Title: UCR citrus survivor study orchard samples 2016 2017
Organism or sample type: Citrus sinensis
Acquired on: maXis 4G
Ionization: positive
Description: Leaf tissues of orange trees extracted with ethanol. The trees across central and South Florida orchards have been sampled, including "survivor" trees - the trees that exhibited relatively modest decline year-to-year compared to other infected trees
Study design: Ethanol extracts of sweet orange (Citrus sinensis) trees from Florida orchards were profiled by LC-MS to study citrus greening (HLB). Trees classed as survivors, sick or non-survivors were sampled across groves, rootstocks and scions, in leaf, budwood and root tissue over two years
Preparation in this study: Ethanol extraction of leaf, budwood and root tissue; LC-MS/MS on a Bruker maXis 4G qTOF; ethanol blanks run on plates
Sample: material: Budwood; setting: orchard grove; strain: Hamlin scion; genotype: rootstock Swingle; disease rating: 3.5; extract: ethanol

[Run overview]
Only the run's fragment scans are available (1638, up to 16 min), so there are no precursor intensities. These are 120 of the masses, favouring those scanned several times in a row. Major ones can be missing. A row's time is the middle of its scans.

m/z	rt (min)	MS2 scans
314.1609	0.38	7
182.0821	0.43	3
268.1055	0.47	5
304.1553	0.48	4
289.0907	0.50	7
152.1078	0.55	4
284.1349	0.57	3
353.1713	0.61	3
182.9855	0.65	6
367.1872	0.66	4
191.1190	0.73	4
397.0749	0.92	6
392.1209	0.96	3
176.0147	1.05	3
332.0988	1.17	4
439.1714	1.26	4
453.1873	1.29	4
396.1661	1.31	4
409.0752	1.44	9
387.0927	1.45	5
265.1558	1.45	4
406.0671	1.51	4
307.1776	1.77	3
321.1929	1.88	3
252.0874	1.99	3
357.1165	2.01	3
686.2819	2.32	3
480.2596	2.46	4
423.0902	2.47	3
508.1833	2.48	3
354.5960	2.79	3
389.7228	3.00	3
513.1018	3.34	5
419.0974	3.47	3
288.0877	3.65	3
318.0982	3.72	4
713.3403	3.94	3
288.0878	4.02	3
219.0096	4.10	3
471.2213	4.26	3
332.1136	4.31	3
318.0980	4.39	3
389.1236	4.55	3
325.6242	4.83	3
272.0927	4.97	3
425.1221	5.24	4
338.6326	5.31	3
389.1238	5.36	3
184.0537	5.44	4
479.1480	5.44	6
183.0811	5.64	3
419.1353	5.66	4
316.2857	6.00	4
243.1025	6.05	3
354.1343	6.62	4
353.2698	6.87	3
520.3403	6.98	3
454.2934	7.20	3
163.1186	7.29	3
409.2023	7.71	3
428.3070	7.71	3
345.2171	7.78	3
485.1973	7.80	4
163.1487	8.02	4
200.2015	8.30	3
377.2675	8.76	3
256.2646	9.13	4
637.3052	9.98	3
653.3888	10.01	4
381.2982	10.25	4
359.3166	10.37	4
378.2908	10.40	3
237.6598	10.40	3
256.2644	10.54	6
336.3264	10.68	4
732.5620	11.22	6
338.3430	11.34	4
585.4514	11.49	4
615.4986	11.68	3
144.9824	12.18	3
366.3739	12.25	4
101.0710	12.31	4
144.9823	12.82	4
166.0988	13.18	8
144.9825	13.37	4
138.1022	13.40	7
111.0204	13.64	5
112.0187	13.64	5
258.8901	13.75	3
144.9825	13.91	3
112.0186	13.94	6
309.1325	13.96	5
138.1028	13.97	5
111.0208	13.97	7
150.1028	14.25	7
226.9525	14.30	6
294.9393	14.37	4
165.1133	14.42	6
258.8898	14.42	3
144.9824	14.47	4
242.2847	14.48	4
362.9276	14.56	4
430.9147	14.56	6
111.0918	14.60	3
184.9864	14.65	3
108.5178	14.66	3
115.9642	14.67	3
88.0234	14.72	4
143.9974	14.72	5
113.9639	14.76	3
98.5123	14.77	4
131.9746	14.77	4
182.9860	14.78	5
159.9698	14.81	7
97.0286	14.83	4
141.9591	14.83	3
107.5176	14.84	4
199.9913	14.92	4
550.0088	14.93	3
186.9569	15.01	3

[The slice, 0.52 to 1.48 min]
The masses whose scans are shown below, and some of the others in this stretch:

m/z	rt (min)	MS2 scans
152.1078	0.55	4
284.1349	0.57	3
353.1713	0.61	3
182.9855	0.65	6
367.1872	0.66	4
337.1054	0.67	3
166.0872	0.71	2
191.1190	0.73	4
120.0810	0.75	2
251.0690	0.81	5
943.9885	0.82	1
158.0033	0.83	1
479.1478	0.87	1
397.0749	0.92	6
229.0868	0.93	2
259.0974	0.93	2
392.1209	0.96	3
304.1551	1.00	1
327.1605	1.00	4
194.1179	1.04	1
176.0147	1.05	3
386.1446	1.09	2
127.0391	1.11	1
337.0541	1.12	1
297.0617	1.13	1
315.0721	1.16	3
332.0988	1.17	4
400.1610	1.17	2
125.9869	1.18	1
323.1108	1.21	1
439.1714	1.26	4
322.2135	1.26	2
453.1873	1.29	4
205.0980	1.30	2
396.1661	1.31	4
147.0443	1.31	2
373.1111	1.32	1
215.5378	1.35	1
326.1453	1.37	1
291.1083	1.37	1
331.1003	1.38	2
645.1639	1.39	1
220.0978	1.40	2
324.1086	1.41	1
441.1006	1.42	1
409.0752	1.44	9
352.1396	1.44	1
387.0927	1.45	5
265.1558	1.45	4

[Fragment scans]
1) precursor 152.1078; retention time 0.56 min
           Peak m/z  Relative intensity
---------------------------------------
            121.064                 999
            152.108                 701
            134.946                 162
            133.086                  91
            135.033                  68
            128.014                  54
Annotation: Ion formula C9H14NO+; adduct and structure open. Confidence 1.00.
Peak formulas, by exact mass: 152.108 C9H14NO+ precursor | 121.064 C8H9O+

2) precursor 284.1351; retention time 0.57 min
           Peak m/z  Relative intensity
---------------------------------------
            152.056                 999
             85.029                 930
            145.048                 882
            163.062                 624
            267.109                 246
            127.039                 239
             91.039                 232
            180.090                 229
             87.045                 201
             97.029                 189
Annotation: Ion formula C10H22NO8+; adduct and structure open. Confidence 0.99.
Peak formulas, by exact mass: 267.109 C10H19O8+ | 163.062 C6H11O5+ | 152.056 C4H10NO5+ | 127.039 C6H7O3+ | 97.029 C5H5O2+ | 91.039 C3H7O3+ | 87.045 C4H7O2+ | 85.029 C4H5O2+

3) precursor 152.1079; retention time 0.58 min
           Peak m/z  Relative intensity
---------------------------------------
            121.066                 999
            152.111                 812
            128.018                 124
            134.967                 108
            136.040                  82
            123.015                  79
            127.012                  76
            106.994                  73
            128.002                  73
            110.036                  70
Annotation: Tentative formulas, best first: C9H14NO+ 0.13. Mass differences fit CH5N to 121.066. Fragments with one fitting formula: 121.066 C8H9O+.

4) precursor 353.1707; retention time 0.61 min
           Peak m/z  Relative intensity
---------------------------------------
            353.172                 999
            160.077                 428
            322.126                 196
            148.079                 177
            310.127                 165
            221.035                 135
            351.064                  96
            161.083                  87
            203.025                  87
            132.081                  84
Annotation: Ion formula C17H25N2O6+; adduct and structure open. A better scan would help confirm this.

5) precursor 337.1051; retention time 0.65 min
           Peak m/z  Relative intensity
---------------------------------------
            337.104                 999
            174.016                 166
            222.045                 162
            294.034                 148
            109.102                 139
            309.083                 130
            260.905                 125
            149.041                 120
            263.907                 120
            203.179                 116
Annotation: Ion formula C18H18NaO5+; adduct and structure open. Another ion of the same compound would help confirm this.

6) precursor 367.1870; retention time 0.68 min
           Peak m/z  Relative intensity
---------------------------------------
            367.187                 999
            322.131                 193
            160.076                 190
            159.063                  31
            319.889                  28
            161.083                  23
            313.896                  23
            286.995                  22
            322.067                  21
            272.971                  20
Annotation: Best ion formula, uncertain: C18H27N2O6+. Confidence 0.58.
Chance of each structure for C18H26N2O6 [M+H]+: CN(C)CCc1c[nH]c2ccc(OC3OC(CO)C(O)C(O)C3O)cc12 (0.10) | COc1ccc2c(c1)c(CN(C)C)cn2C1OC(CO)C(O)C(O)C1O (in silico) (0.05) | none of these (0.85)
Peak formulas, by exact mass: 367.187 C18H27N2O6+ precursor | 322.131 C16H20NO6+ | 160.076 C10H10NO+

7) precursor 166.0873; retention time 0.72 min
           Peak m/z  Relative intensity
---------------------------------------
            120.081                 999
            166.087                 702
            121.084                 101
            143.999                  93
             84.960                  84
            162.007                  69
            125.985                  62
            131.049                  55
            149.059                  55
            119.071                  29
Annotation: Likely Phenylalanine, NC(Cc1ccccc1)C(=O)O (C9H11NO2, [M+H]+). A better scan would help confirm this. Confidence 0.87.
Chance of each structure for C9H11NO2 [M+H]+: Phenylalanine, NC(Cc1ccccc1)C(=O)O (0.87) | none of these (0.13)
Peak formulas, by exact mass: 166.087 C9H12NO2+ precursor | 149.059 C9H9O2+ | 131.049 C9H7O+ | 120.081 C8H10N+ phenylalanine immonium

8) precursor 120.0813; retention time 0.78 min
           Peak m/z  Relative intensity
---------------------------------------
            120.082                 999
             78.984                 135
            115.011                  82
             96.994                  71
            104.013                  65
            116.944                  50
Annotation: Best ion formula, uncertain: C8H10N+.

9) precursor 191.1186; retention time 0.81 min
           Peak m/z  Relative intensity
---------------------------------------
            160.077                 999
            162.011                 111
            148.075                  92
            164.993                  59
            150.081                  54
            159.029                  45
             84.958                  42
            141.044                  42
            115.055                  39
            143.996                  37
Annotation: Ion C11H15N2O+, likely [M+H]+ of C11H14N2O; structure open. A better scan would help confirm this. Confidence 0.93.
Chance of each structure for C11H14N2O [M+H]+: N-Methylserotonin, CNCCc1c[nH]c2ccc(O)cc12 (0.22) | Norpsilocin, CNCCc1c[nH]c2cccc(O)c12 (0.06) | alline, CN1CCC2(O)c3ccccc3NC12 (0.04) | none of these (0.68)
Peak formulas, by exact mass: 160.077 C10H10NO+ | 148.075 C9H10NO+

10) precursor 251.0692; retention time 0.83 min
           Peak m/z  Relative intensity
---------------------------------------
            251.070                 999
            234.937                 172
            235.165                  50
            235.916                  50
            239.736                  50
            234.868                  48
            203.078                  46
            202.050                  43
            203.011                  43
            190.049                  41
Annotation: Best ion formula, uncertain: C14H12NaO3+. Another ion of the same compound would help confirm this.

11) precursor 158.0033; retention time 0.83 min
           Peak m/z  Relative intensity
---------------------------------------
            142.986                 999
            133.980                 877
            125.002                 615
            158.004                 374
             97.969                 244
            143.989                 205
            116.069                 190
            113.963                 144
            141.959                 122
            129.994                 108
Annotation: Likely inorganic or metal-containing ion. Confidence 0.80.

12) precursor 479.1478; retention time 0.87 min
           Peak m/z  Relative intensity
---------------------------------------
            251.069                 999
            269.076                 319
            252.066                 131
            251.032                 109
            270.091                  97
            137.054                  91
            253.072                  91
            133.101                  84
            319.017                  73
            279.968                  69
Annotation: Best ion formula, uncertain: C28H24NaO6+. A better scan would help confirm this. Confidence 0.90.
Peak formulas, by exact mass: 251.032 C13H8NaO4+ | 133.101 C10H13+

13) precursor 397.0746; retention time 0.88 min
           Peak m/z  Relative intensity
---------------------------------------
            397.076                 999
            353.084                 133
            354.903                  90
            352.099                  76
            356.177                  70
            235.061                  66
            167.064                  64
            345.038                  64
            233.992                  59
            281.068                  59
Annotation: Best ion formula, uncertain: C15H18NaO11+. A better scan would help confirm this.

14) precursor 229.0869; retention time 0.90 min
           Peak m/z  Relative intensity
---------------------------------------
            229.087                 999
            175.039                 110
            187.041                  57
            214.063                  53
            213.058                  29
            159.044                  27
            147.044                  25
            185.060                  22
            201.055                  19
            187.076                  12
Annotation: Ion C14H13O3+, likely [M+H]+ of C14H12O3; structure open. Confidence 0.95.
Chance of each structure for C14H12O3 [M+H]+: Seselin, CC1(C)C=Cc2c(ccc3ccc(=O)oc23)O1 (0.19) | Xanthyletin, CC1(C)C=Cc2cc3ccc(=O)oc3cc2O1 (0.11) | none of these (0.70)
Peak formulas, by exact mass: 229.087 C14H13O3+ precursor | 201.055 C12H9O3+ | 187.076 C12H11O2+ | 185.060 C12H9O2+ | 175.039 C10H7O3+ | 159.044 C10H7O2+ | 147.044 C9H7O2+

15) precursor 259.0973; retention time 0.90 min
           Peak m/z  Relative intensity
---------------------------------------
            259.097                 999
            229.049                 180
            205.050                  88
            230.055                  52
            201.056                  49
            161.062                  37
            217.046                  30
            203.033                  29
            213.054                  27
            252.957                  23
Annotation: Ion C15H15O4+, likely [M+H]+ of C15H14O4; structure open. A better scan would help confirm this. Confidence 0.72.
Chance of each structure for C15H14O4 [M+H]+: 4-methoxy-8,8-dimethylpyrano[2,3-f]chromen-2-one, COc1cc(=O)oc2c3c(ccc12)OC(C)(C)C=C3 (0.17) | Xanthoxyletin, COc1c2c(cc3oc(=O)ccc13)OC(C)(C)C=C2 (0.07) | 5-Methoxyseselin, COc1cc2c(c3oc(=O)ccc13)C=CC(C)(C)O2 (0.04) | Alloxanthoxyletin, COc1cc2oc(=O)ccc2c2c1C=CC(C)(C)O2 (0.04) | 5-methoxy-2,2-dimethylpyrano[3,2-h]chromen-9-one, COc1cc2ccc(=O)oc2c2c1C=CC(C)(C)O2 (0.03) | none of these (0.65)
Peak formulas, by exact mass: 259.097 C15H15O4+ precursor | 229.049 C13H9O4+ | 213.054 C13H9O3+ | 205.050 C11H9O4+ | 203.033 C11H7O4+ | 201.056 C12H9O3+

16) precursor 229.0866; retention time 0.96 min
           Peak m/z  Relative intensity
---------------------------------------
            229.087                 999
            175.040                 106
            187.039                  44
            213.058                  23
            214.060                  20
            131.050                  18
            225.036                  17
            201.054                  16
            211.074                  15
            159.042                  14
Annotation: Ion C14H13O3+, likely [M+H]+ of C14H12O3; structure open. A better scan would help confirm this. Confidence 0.80.
Chance of each structure for C14H12O3 [M+H]+: Seselin, CC1(C)C=Cc2c(ccc3ccc(=O)oc23)O1 (0.08) | angenomalin, C=C(C)C1Cc2c(ccc3ccc(=O)oc23)O1 (0.07) | none of these (0.85)
Peak formulas, by exact mass: 229.087 C14H13O3+ precursor | 201.054 C12H9O3+ | 187.039 C11H7O3+ | 175.040 C10H7O3+ | 131.050 C9H7O+

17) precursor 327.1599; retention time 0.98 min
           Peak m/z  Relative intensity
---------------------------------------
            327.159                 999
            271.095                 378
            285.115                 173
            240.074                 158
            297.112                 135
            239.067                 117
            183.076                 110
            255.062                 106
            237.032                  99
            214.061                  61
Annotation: Best ion formula, uncertain: C20H23O4+.

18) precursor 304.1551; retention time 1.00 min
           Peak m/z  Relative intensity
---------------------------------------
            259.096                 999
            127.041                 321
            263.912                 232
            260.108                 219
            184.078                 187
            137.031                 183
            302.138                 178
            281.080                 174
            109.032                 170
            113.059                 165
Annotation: Best ion formula, uncertain: C17H22NO4+. A better scan would help confirm this. Some main peaks are unassigned, so the spectrum may be mixed.

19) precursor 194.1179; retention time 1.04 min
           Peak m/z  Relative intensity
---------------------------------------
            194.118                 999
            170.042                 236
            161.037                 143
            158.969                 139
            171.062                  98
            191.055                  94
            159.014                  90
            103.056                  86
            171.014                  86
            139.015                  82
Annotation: Best ion formula, uncertain: C11H16NO2+.

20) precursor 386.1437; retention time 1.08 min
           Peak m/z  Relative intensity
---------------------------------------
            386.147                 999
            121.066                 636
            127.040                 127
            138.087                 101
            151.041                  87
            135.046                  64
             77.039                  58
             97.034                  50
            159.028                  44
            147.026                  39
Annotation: Ion formula C17H24NO9+; adduct and structure open. A better scan would help confirm this. Confidence 0.96.
Peak formulas, by exact mass: 386.147 C17H24NO9+ precursor | 159.028 C6H7O5+ | 151.041 C8H7O3+ | 135.046 C8H7O2+ | 127.040 C6H7O3+ | 121.066 C8H9O+ | 77.039 C6H5+

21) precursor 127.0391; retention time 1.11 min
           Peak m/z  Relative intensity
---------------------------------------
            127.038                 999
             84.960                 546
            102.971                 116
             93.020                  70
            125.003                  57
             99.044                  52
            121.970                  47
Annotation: Best ion formula, uncertain: C6H7O3+. A better scan would help confirm this.

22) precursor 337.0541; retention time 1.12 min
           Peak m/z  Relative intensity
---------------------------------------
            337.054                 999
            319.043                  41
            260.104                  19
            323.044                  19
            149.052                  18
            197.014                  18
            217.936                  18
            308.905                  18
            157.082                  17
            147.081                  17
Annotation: Ion formula C13H14NaO9+; adduct and structure open. Another ion of the same compound would help confirm this.

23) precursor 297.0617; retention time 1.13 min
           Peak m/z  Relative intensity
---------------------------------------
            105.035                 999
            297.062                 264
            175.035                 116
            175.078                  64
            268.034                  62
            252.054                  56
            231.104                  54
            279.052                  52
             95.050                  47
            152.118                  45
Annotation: Best ion formula, uncertain: C13H13O8+. A better scan would help confirm this. Confidence 0.80.
Peak formulas, by exact mass: 297.062 C13H13O8+ precursor | 279.052 C13H11O7+ | 105.035 C7H5O+ | 95.050 C6H7O+

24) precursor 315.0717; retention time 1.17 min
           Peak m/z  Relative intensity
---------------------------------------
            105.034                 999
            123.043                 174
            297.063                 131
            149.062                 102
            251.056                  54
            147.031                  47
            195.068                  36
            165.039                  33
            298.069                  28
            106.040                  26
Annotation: [M+H]+ of C13H14O9; best candidate, uncertain: 2-benzoyloxy-3,4,5-trihydroxyhexanedioic acid, O=C(OC(C(=O)O)C(O)C(O)C(O)C(=O)O)c1ccccc1. Confidence 0.64.
Chance of each structure for C13H14O9 [M+H]+: 2-benzoyloxy-3,4,5-trihydroxyhexanedioic acid, O=C(OC(C(=O)O)C(O)C(O)C(O)C(=O)O)c1ccccc1 (0.64) | none of these (0.36)
Peak formulas, by exact mass: 297.063 C13H13O8+ | 251.056 C12H11O6+ | 123.043 C7H7O2+ | 105.034 C7H5O+

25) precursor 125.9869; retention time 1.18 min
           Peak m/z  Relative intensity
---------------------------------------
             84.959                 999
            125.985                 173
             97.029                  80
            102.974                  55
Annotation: Reads as calcium adduct ion (CaC3H4NO2+). A better scan would help confirm this. Confidence 0.81.

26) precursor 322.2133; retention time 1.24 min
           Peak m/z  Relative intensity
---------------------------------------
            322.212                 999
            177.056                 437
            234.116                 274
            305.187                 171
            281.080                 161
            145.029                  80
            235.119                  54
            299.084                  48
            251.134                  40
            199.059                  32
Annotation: Ion C17H28N3O3+, likely [M+H]+ of C17H27N3O3; structure open. A better scan would help confirm this. Confidence 0.90.
Chance of each structure for C17H27N3O3 [M+H]+: COc1cc(C=CC(=O)NCCCCNCCCN)ccc1O (0.17) | COc1cc(C=CC(=O)NCCCNCCCCN)ccc1O (in silico) (0.09) | none of these (0.74)
Peak formulas, by exact mass: 322.212 C17H28N3O3+ precursor | 305.187 C17H25N2O3+ | 177.056 C10H9O3+ | 145.029 C9H5O2+

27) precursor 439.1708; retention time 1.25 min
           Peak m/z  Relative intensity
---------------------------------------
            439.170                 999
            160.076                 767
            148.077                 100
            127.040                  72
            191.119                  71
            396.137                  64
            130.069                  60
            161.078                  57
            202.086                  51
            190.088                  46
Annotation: Ion C20H27N2O9+, likely [M+H]+ of C20H26N2O9; structure open. A better scan would help confirm this. Confidence 0.93.
Chance of each structure for C20H26N2O9 [M+H]+: CNCCc1c[nH]c2ccc(OC3OC(COC(=O)CC(=O)O)C(O)C(O)C3O)cc12 (in silico) (0.16) | none of these (0.84)
Peak formulas, by exact mass: 439.170 C20H27N2O9+ precursor | 202.086 C12H12NO2+ | 191.119 C11H15N2O+ | 160.076 C10H10NO+ | 148.077 C9H10NO+ | 127.040 C6H7O3+

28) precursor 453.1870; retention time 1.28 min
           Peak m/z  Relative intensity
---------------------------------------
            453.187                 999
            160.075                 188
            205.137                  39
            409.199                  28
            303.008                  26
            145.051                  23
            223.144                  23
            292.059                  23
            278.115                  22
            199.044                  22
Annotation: Ion C21H29N2O9+, likely [M+H]+ of C21H28N2O9; structure open. A better scan would help confirm this. Confidence 0.90.
Chance of each structure for C21H28N2O9 [M+H]+: CN(C)CCc1c[nH]c2ccc(OC3OC(COC(=O)CC(=O)O)C(O)C(O)C3O)cc12 (in silico) (0.10) | CN(C)CCc1c[nH]c2cccc(OC3OC(COC(=O)CC(=O)O)C(O)C(O)C3O)c12 (in silico) (0.05) | none of these (0.85)
Peak formulas, by exact mass: 453.187 C21H29N2O9+ precursor | 409.199 C20H29N2O7+ | 223.144 C12H19N2O2+ | 199.044 C5H11O8+ | 160.075 C10H10NO+

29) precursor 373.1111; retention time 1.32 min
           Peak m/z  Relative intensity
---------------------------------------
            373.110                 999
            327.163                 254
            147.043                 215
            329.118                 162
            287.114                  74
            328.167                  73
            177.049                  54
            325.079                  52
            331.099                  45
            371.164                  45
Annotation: Best ion formula, uncertain: C14H22NaO10+. A better scan would help confirm this.

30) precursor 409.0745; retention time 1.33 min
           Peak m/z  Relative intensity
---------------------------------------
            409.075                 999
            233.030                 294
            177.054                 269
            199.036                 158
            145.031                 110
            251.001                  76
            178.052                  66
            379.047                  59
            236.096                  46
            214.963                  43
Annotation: Best ion formula, uncertain: C16H18NaO11+. Confidence 0.58.
Chance of each structure for C16H18O11 [M+Na]+: O-Feruloylgalactaric acid, COc1cc(C=CC(=O)OC(C(=O)O)C(O)C(O)C(O)C(=O)O)ccc1O (0.18) | none of these (0.82)
Peak formulas, by exact mass: 409.075 C16H18NaO11+ precursor | 233.030 C8H9O8+ | 199.036 C10H8NaO3+

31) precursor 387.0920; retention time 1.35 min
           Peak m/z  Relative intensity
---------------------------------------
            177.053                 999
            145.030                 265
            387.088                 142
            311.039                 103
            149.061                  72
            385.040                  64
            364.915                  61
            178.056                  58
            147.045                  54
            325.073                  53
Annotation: Ion formula C16H19O11+; adduct and structure open. A better scan would help confirm this.

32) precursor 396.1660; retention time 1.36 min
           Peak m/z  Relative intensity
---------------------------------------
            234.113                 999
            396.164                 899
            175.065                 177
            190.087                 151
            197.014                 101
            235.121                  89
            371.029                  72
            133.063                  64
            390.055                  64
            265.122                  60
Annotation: Best ion formula, uncertain: C19H26NO8+. A better scan would help confirm this. Confidence 0.79.
Peak formulas, by exact mass: 396.164 C19H26NO8+ precursor | 265.122 C18H17O2+ | 234.113 C13H16NO3+ | 190.087 C11H12NO2+

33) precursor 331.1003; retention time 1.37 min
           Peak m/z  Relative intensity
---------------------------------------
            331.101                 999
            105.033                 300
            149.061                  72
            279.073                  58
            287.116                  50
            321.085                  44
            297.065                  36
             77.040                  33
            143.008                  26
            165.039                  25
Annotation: Ion C12H20NaO9+, likely [M+Na]+ of C12H20O9; structure open. Another ion of the same compound would help confirm this. Confidence 0.83.
Peak formulas, by exact mass: 331.101 C12H20NaO9+ precursor | 279.073 C10H15O9+ | 165.039 C5H9O6+ | 149.061 C9H9O2+ | 77.040 C6H5+

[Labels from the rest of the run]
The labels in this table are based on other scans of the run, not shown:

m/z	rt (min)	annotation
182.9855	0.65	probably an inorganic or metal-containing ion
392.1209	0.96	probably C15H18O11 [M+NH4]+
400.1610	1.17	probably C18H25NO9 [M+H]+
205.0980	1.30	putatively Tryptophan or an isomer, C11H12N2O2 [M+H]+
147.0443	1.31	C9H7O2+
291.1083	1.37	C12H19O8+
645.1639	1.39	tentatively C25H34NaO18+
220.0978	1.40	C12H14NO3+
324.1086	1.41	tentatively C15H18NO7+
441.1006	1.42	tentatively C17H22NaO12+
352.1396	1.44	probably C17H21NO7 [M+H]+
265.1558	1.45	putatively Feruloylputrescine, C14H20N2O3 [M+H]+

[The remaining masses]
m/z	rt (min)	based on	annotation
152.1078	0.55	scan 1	C9H14NO+
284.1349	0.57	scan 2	C10H22NO8+
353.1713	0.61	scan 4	probably C17H25N2O6+
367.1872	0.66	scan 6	tentatively C18H27N2O6+
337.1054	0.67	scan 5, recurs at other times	probably C18H18NaO5+ (perhaps background, or a peak's tail)
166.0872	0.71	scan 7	likely Phenylalanine, C9H11NO2 [M+H]+
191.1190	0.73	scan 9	probably C11H14N2O [M+H]+
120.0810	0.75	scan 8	tentatively C8H10N+
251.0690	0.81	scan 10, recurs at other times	tentatively C14H12NaO3+ (perhaps background, or a peak's tail)
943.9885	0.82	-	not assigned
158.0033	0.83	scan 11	probably an inorganic or metal-containing ion
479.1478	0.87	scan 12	tentatively C28H24NaO6+
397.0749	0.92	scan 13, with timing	probably [M+Na]+ of the molecule that gives 392.1209 (C15H18O11)
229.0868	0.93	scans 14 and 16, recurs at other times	probably C14H12O3 [M+H]+ (perhaps background, or a peak's tail)
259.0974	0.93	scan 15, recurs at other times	probably C15H14O4 [M+H]+ (perhaps background, or a peak's tail)
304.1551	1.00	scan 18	tentatively C17H22NO4+ (the spectrum may be mixed)
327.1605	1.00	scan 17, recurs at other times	tentatively C20H23O4+ (perhaps background, or a peak's tail)
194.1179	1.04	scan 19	tentatively C11H16NO2+
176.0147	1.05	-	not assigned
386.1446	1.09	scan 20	probably C17H24NO9+
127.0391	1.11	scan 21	tentatively C6H7O3+
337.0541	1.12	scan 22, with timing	probably [M+Na]+ of the molecule that gives 315.0721 (C13H14O9)
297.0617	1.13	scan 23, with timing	probably [M+H-H2O]+ of the molecule that gives 315.0721 (C13H14O9)
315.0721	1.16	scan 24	tentatively 2-benzoyloxy-3,4,5-trihydroxyhexanedioic acid, C13H14O9 [M+H]+
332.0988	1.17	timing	probably [M+NH4]+ of the molecule that gives 315.0721 (C13H14O9)
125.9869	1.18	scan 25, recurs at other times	probably a calcium adduct ion (perhaps background, or a peak's tail)
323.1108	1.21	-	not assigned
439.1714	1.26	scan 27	probably C20H26N2O9 [M+H]+
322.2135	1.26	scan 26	probably C17H27N3O3 [M+H]+
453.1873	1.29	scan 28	probably C21H28N2O9 [M+H]+
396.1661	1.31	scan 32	tentatively C19H26NO8+
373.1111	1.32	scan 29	tentatively C14H22NaO10+
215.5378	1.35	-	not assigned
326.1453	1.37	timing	probably [M+NH4]+ of the molecule that gives 331.1003 (C12H20O9)
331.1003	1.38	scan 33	probably C12H20O9 [M+Na]+
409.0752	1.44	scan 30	tentatively C16H18NaO11+
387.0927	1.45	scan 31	probably C16H19O11+

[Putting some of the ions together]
- At 0.96 min, 2 masses probably come from one molecule, C15H18O11: 392.1209 [M+NH4]+ and 397.0749 [M+Na]+.
- At 1.16 min, 4 masses probably come from one molecule, tentatively 2-benzoyloxy-3,4,5-trihydroxyhexanedioic acid (C13H14O9): 315.0721 [M+H]+, 337.0541 [M+Na]+, 332.0988 [M+NH4]+ and 297.0617 [M+H-H2O]+.
- At 1.38 min, 2 masses probably come from one molecule, C12H20O9: 331.1003 [M+Na]+ and 326.1453 [M+NH4]+.